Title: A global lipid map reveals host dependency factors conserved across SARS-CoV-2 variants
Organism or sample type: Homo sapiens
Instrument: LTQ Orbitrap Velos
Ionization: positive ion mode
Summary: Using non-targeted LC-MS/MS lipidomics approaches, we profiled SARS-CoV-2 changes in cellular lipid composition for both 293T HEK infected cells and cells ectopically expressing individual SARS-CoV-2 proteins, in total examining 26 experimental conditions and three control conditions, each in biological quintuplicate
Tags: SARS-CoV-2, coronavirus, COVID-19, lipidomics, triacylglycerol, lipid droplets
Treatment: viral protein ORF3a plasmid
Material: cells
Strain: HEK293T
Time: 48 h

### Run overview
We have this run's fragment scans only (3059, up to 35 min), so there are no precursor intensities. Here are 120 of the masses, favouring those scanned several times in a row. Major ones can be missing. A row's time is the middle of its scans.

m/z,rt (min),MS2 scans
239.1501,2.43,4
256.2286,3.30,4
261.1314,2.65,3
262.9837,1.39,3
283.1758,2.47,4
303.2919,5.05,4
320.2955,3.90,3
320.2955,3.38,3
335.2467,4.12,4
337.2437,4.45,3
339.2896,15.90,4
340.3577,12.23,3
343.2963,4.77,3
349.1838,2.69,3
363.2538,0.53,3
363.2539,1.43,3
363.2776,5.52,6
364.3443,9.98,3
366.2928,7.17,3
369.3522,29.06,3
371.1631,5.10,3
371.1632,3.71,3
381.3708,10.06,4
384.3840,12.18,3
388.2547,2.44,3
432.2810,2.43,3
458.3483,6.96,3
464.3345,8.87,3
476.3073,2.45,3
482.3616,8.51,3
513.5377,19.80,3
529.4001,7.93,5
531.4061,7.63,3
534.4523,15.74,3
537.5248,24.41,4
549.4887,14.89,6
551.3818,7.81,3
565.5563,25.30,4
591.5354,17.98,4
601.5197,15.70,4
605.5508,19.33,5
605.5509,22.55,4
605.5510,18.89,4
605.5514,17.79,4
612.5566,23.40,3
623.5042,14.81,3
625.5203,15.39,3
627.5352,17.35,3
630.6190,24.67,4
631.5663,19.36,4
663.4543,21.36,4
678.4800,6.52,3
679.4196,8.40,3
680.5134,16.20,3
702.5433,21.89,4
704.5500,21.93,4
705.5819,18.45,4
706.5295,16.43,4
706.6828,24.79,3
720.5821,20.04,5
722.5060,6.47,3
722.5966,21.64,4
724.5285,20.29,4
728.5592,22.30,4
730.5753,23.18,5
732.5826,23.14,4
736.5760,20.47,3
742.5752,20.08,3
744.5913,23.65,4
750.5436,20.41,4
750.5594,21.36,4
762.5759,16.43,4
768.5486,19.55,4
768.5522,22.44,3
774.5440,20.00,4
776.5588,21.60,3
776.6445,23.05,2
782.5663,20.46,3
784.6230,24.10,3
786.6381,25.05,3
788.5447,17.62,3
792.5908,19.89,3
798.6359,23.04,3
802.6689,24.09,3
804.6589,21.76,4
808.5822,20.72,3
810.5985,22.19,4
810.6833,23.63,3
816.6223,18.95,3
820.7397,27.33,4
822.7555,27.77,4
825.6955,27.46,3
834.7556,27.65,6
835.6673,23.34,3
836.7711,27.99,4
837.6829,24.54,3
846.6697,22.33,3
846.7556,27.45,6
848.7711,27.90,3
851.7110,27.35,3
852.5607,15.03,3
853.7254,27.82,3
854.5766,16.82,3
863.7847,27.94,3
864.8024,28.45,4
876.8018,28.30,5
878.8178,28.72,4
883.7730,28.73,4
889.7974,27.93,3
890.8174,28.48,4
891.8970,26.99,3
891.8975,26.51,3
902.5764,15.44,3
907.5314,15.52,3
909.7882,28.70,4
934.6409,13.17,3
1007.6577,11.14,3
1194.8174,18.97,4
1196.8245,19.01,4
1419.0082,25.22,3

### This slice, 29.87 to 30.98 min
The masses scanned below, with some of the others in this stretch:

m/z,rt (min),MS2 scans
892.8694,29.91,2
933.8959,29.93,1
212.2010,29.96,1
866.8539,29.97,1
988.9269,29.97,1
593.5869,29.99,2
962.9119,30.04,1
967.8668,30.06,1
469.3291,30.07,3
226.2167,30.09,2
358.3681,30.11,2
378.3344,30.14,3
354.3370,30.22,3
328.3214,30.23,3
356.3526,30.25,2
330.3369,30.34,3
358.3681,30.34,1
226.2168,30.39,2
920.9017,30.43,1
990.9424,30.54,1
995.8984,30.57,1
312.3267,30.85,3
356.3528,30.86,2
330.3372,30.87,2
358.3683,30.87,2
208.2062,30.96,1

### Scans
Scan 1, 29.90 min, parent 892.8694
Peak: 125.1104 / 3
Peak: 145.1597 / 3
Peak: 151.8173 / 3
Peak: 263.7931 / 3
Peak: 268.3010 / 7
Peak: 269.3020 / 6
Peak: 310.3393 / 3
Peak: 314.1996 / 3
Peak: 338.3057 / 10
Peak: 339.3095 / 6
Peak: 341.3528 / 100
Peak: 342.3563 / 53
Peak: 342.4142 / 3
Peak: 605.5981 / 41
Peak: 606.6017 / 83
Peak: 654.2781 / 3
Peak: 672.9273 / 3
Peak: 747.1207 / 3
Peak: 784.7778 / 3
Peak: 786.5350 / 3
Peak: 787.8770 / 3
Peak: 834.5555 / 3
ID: Ion formula probably C57H114NO5+. This scan alone may not settle the call.

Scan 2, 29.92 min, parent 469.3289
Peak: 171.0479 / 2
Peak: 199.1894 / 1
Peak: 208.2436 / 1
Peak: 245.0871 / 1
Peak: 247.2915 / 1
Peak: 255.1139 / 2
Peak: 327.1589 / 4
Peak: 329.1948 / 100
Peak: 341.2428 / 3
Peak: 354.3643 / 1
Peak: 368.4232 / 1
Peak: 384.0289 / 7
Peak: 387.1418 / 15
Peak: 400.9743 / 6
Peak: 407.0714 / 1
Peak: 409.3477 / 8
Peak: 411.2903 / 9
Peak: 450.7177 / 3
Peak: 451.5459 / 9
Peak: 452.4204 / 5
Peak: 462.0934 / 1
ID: Ion formula probably C28H46NaO4+. This scan alone may not settle the call. Some main peaks are unassigned, so the spectrum may be mixed.

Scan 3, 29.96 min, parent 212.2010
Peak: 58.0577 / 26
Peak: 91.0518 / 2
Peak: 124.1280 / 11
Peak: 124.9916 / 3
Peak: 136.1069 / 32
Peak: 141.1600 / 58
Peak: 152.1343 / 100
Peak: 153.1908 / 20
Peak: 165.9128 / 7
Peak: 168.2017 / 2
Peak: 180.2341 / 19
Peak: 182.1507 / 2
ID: Ion formula probably C13H26NO+. This scan alone may not settle the call. Some main peaks are unassigned, so the spectrum may be mixed.

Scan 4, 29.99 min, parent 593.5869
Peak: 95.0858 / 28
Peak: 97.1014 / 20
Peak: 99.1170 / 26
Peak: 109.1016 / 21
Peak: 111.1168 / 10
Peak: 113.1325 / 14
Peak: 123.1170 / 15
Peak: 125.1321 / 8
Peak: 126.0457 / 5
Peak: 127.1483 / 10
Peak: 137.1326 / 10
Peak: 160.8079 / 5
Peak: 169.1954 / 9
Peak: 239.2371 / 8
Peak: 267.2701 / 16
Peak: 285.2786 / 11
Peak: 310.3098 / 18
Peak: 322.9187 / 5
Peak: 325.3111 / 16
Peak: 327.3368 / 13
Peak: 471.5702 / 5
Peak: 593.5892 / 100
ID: Ion formula probably C39H77O3+. This scan alone may not settle the call. Confidence 0.69.
Peak assignments: 95.0858 C7H11+ | 97.1014 C7H13+ | 99.1170 C7H15+ | 109.1016 C8H13+ | 111.1168 C8H15+ | 113.1325 C8H17+ | 123.1170 C9H15+ | 125.1321 C9H17+ | 127.1483 C9H19+ | 137.1326 C10H17+ | 169.1954 C12H25+ | 239.2371 C16H31O+ | 285.2786 C18H37O2+ | 325.3111 C21H41O2+ | 593.5892 C39H77O3+ precursor

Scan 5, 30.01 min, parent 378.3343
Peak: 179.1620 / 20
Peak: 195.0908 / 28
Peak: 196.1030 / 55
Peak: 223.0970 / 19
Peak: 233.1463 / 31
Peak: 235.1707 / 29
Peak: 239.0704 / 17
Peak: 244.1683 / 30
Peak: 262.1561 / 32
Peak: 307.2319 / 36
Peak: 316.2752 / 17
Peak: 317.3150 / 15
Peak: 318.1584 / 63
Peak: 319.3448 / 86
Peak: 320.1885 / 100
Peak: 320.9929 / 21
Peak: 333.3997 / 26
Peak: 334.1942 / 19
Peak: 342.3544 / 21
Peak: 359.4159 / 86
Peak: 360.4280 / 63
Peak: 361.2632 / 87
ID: Composition C22H45NNaO2+; not identified further. Another ion of the same compound would help confirm this. Some main peaks are unassigned, so the spectrum may be mixed.

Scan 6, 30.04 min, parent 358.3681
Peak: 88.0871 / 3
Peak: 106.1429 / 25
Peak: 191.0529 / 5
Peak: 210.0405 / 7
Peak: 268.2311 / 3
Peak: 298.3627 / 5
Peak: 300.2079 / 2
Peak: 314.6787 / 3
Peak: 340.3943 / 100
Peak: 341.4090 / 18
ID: Ion formula probably C22H48NO2+. This scan alone may not settle the call.

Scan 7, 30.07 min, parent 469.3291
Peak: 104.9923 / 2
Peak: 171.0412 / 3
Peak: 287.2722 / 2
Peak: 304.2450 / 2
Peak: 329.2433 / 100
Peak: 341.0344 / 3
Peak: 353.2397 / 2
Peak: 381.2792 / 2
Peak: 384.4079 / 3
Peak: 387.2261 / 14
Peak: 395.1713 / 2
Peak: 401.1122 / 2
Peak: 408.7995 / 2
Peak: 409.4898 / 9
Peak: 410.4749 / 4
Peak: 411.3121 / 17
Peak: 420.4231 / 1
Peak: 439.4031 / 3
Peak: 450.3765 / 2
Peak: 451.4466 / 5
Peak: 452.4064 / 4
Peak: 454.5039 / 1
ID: Ion formula probably C28H46NaO4+. This scan alone may not settle the call.

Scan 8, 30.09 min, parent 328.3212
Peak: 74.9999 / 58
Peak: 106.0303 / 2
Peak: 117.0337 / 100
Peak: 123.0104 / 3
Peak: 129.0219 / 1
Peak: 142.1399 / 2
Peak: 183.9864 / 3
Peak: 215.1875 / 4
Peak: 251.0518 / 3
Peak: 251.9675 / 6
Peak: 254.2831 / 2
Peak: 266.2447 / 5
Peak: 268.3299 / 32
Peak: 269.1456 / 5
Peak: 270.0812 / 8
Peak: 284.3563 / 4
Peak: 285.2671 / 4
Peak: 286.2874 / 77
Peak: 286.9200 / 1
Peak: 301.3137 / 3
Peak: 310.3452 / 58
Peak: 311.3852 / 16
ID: Ion formula probably C20H42NO2+. This scan alone may not settle the call.

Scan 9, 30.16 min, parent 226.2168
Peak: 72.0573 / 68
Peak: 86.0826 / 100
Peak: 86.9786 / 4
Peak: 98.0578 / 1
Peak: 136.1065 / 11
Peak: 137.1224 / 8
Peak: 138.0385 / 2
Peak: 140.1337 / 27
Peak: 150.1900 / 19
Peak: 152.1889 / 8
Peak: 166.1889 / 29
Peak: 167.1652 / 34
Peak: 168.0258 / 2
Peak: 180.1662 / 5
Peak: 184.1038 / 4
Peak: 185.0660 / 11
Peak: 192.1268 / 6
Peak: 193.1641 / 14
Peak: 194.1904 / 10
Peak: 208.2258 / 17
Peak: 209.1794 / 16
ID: Ion formula probably C14H28NO+. This scan alone may not settle the call. Some main peaks are unassigned, so the spectrum may be mixed.

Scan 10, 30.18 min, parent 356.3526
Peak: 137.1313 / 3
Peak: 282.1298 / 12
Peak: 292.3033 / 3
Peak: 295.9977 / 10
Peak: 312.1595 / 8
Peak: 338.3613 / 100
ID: Composition C22H46NO2+; not identified further. Some main peaks are unassigned, so the spectrum may be mixed.

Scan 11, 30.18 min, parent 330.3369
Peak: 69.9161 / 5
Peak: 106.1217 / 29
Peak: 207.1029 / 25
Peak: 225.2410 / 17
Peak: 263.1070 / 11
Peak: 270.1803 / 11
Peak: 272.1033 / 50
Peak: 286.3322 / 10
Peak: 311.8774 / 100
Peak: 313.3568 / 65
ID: Ion formula probably C20H44NO2+. Some main peaks are unassigned, so the spectrum may be mixed.

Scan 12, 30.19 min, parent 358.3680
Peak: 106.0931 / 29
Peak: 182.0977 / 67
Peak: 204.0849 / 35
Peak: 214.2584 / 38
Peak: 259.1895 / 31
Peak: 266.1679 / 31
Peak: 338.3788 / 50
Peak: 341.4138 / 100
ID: Ion formula probably C22H48NO2+.

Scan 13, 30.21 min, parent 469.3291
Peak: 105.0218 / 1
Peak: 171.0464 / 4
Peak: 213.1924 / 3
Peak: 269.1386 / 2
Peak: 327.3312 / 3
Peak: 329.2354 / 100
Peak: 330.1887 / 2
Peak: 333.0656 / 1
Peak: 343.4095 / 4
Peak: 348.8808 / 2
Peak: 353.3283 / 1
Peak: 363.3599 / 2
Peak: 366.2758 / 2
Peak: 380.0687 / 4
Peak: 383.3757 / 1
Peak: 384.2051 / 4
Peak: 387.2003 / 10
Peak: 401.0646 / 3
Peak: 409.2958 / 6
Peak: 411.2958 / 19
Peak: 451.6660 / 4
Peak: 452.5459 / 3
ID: Ion formula probably C28H46NaO4+. This scan alone may not settle the call. Some main peaks are unassigned, so the spectrum may be mixed.

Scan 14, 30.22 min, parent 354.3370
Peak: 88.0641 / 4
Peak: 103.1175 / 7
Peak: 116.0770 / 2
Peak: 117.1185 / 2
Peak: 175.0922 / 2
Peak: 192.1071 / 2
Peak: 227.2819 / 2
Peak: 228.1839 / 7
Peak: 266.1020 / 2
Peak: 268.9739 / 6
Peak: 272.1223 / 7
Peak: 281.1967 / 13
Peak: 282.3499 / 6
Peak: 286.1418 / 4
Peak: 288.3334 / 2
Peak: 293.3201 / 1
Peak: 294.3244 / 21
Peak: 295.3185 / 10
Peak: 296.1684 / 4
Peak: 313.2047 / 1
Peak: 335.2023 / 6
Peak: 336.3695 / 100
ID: Ion formula probably C22H44NO2+. Some main peaks are unassigned, so the spectrum may be mixed.

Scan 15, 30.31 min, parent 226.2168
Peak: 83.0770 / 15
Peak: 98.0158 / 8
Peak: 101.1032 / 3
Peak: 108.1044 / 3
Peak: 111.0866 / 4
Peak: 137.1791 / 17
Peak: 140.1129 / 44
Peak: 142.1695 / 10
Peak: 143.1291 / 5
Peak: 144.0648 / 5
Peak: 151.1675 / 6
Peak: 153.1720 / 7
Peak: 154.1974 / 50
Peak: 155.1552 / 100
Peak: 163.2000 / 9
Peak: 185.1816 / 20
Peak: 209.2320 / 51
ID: Ion formula probably C14H28NO+. This scan alone may not settle the call. Some main peaks are unassigned, so the spectrum may be mixed.

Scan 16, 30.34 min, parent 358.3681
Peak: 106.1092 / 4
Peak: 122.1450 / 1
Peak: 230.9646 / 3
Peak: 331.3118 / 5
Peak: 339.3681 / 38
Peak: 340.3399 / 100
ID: Ion formula probably C22H48NO2+.

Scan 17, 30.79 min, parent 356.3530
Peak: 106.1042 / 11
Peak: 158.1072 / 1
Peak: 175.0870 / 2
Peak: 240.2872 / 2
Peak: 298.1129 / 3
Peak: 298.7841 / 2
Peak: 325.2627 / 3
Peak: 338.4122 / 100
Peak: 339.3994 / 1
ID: Ion formula probably C22H46NO2+. Some main peaks are unassigned, so the spectrum may be mixed.

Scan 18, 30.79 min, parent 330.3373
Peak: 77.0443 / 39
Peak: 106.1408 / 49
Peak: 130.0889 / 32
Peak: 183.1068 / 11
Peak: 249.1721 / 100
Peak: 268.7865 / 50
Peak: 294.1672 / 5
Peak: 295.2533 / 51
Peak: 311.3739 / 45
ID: Ion formula probably C20H44NO2+. Some main peaks are unassigned, so the spectrum may be mixed.

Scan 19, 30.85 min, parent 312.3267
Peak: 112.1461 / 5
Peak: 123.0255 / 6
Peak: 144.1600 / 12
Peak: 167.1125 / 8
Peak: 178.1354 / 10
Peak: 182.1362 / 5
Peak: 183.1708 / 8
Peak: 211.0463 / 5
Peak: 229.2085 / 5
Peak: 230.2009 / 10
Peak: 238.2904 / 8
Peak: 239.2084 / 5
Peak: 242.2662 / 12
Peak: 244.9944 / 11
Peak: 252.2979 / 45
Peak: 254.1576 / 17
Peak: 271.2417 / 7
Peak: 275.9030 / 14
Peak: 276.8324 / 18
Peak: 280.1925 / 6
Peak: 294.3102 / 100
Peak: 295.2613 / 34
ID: Ion formula probably C20H42NO+. This scan alone may not settle the call. Some main peaks are unassigned, so the spectrum may be mixed.

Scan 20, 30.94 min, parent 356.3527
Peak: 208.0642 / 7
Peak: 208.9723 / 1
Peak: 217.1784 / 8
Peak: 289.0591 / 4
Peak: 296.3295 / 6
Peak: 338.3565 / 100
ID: Composition C22H46NO2+; not identified further. Some main peaks are unassigned, so the spectrum may be mixed.

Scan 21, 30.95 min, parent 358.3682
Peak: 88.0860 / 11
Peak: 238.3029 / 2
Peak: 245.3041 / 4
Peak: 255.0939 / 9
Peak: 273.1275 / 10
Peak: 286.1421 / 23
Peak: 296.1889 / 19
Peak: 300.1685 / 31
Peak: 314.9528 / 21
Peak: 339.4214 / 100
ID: Ion formula probably C22H48NO2+.

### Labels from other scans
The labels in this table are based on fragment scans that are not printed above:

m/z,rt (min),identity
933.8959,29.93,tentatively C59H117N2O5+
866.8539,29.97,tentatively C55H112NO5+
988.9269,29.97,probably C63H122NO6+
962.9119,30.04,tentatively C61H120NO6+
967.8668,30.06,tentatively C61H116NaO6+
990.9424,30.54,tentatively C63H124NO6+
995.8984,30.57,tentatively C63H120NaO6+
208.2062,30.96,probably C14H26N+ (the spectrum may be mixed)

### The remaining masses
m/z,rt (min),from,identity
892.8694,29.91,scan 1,tentatively C57H114NO5+
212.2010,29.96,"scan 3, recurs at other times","tentatively C13H26NO+ (the spectrum may be mixed) (perhaps background, or a peak's tail)"
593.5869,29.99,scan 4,tentatively C39H77O3+
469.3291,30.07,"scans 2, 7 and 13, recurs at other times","tentatively C28H46NaO4+ (the spectrum may be mixed) (perhaps background, or a peak's tail)"
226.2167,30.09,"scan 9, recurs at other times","tentatively C14H28NO+ (the spectrum may be mixed) (perhaps background, or a peak's tail)"
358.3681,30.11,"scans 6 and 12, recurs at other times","tentatively C22H48NO2+ (perhaps background, or a peak's tail)"
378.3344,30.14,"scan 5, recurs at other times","probably C22H45NNaO2+ (the spectrum may be mixed) (perhaps background, or a peak's tail)"
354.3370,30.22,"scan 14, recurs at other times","tentatively C22H44NO2+ (the spectrum may be mixed) (perhaps background, or a peak's tail)"
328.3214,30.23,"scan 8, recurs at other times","tentatively C20H42NO2+ (perhaps background, or a peak's tail)"
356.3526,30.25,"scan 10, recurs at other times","probably C22H46NO2+ (the spectrum may be mixed) (perhaps background, or a peak's tail)"
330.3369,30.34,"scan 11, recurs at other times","tentatively C20H44NO2+ (the spectrum may be mixed) (perhaps background, or a peak's tail)"
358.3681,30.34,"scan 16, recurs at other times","tentatively C22H48NO2+ (perhaps background, or a peak's tail)"
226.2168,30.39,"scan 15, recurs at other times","tentatively C14H28NO+ (the spectrum may be mixed) (perhaps background, or a peak's tail)"
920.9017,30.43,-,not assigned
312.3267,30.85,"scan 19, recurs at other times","tentatively C20H42NO+ (the spectrum may be mixed) (perhaps background, or a peak's tail)"
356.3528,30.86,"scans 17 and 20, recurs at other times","tentatively C22H46NO2+ (the spectrum may be mixed) (perhaps background, or a peak's tail)"
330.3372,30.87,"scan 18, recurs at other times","tentatively C20H44NO2+ (the spectrum may be mixed) (perhaps background, or a peak's tail)"
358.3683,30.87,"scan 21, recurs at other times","tentatively C22H48NO2+ (perhaps background, or a peak's tail)"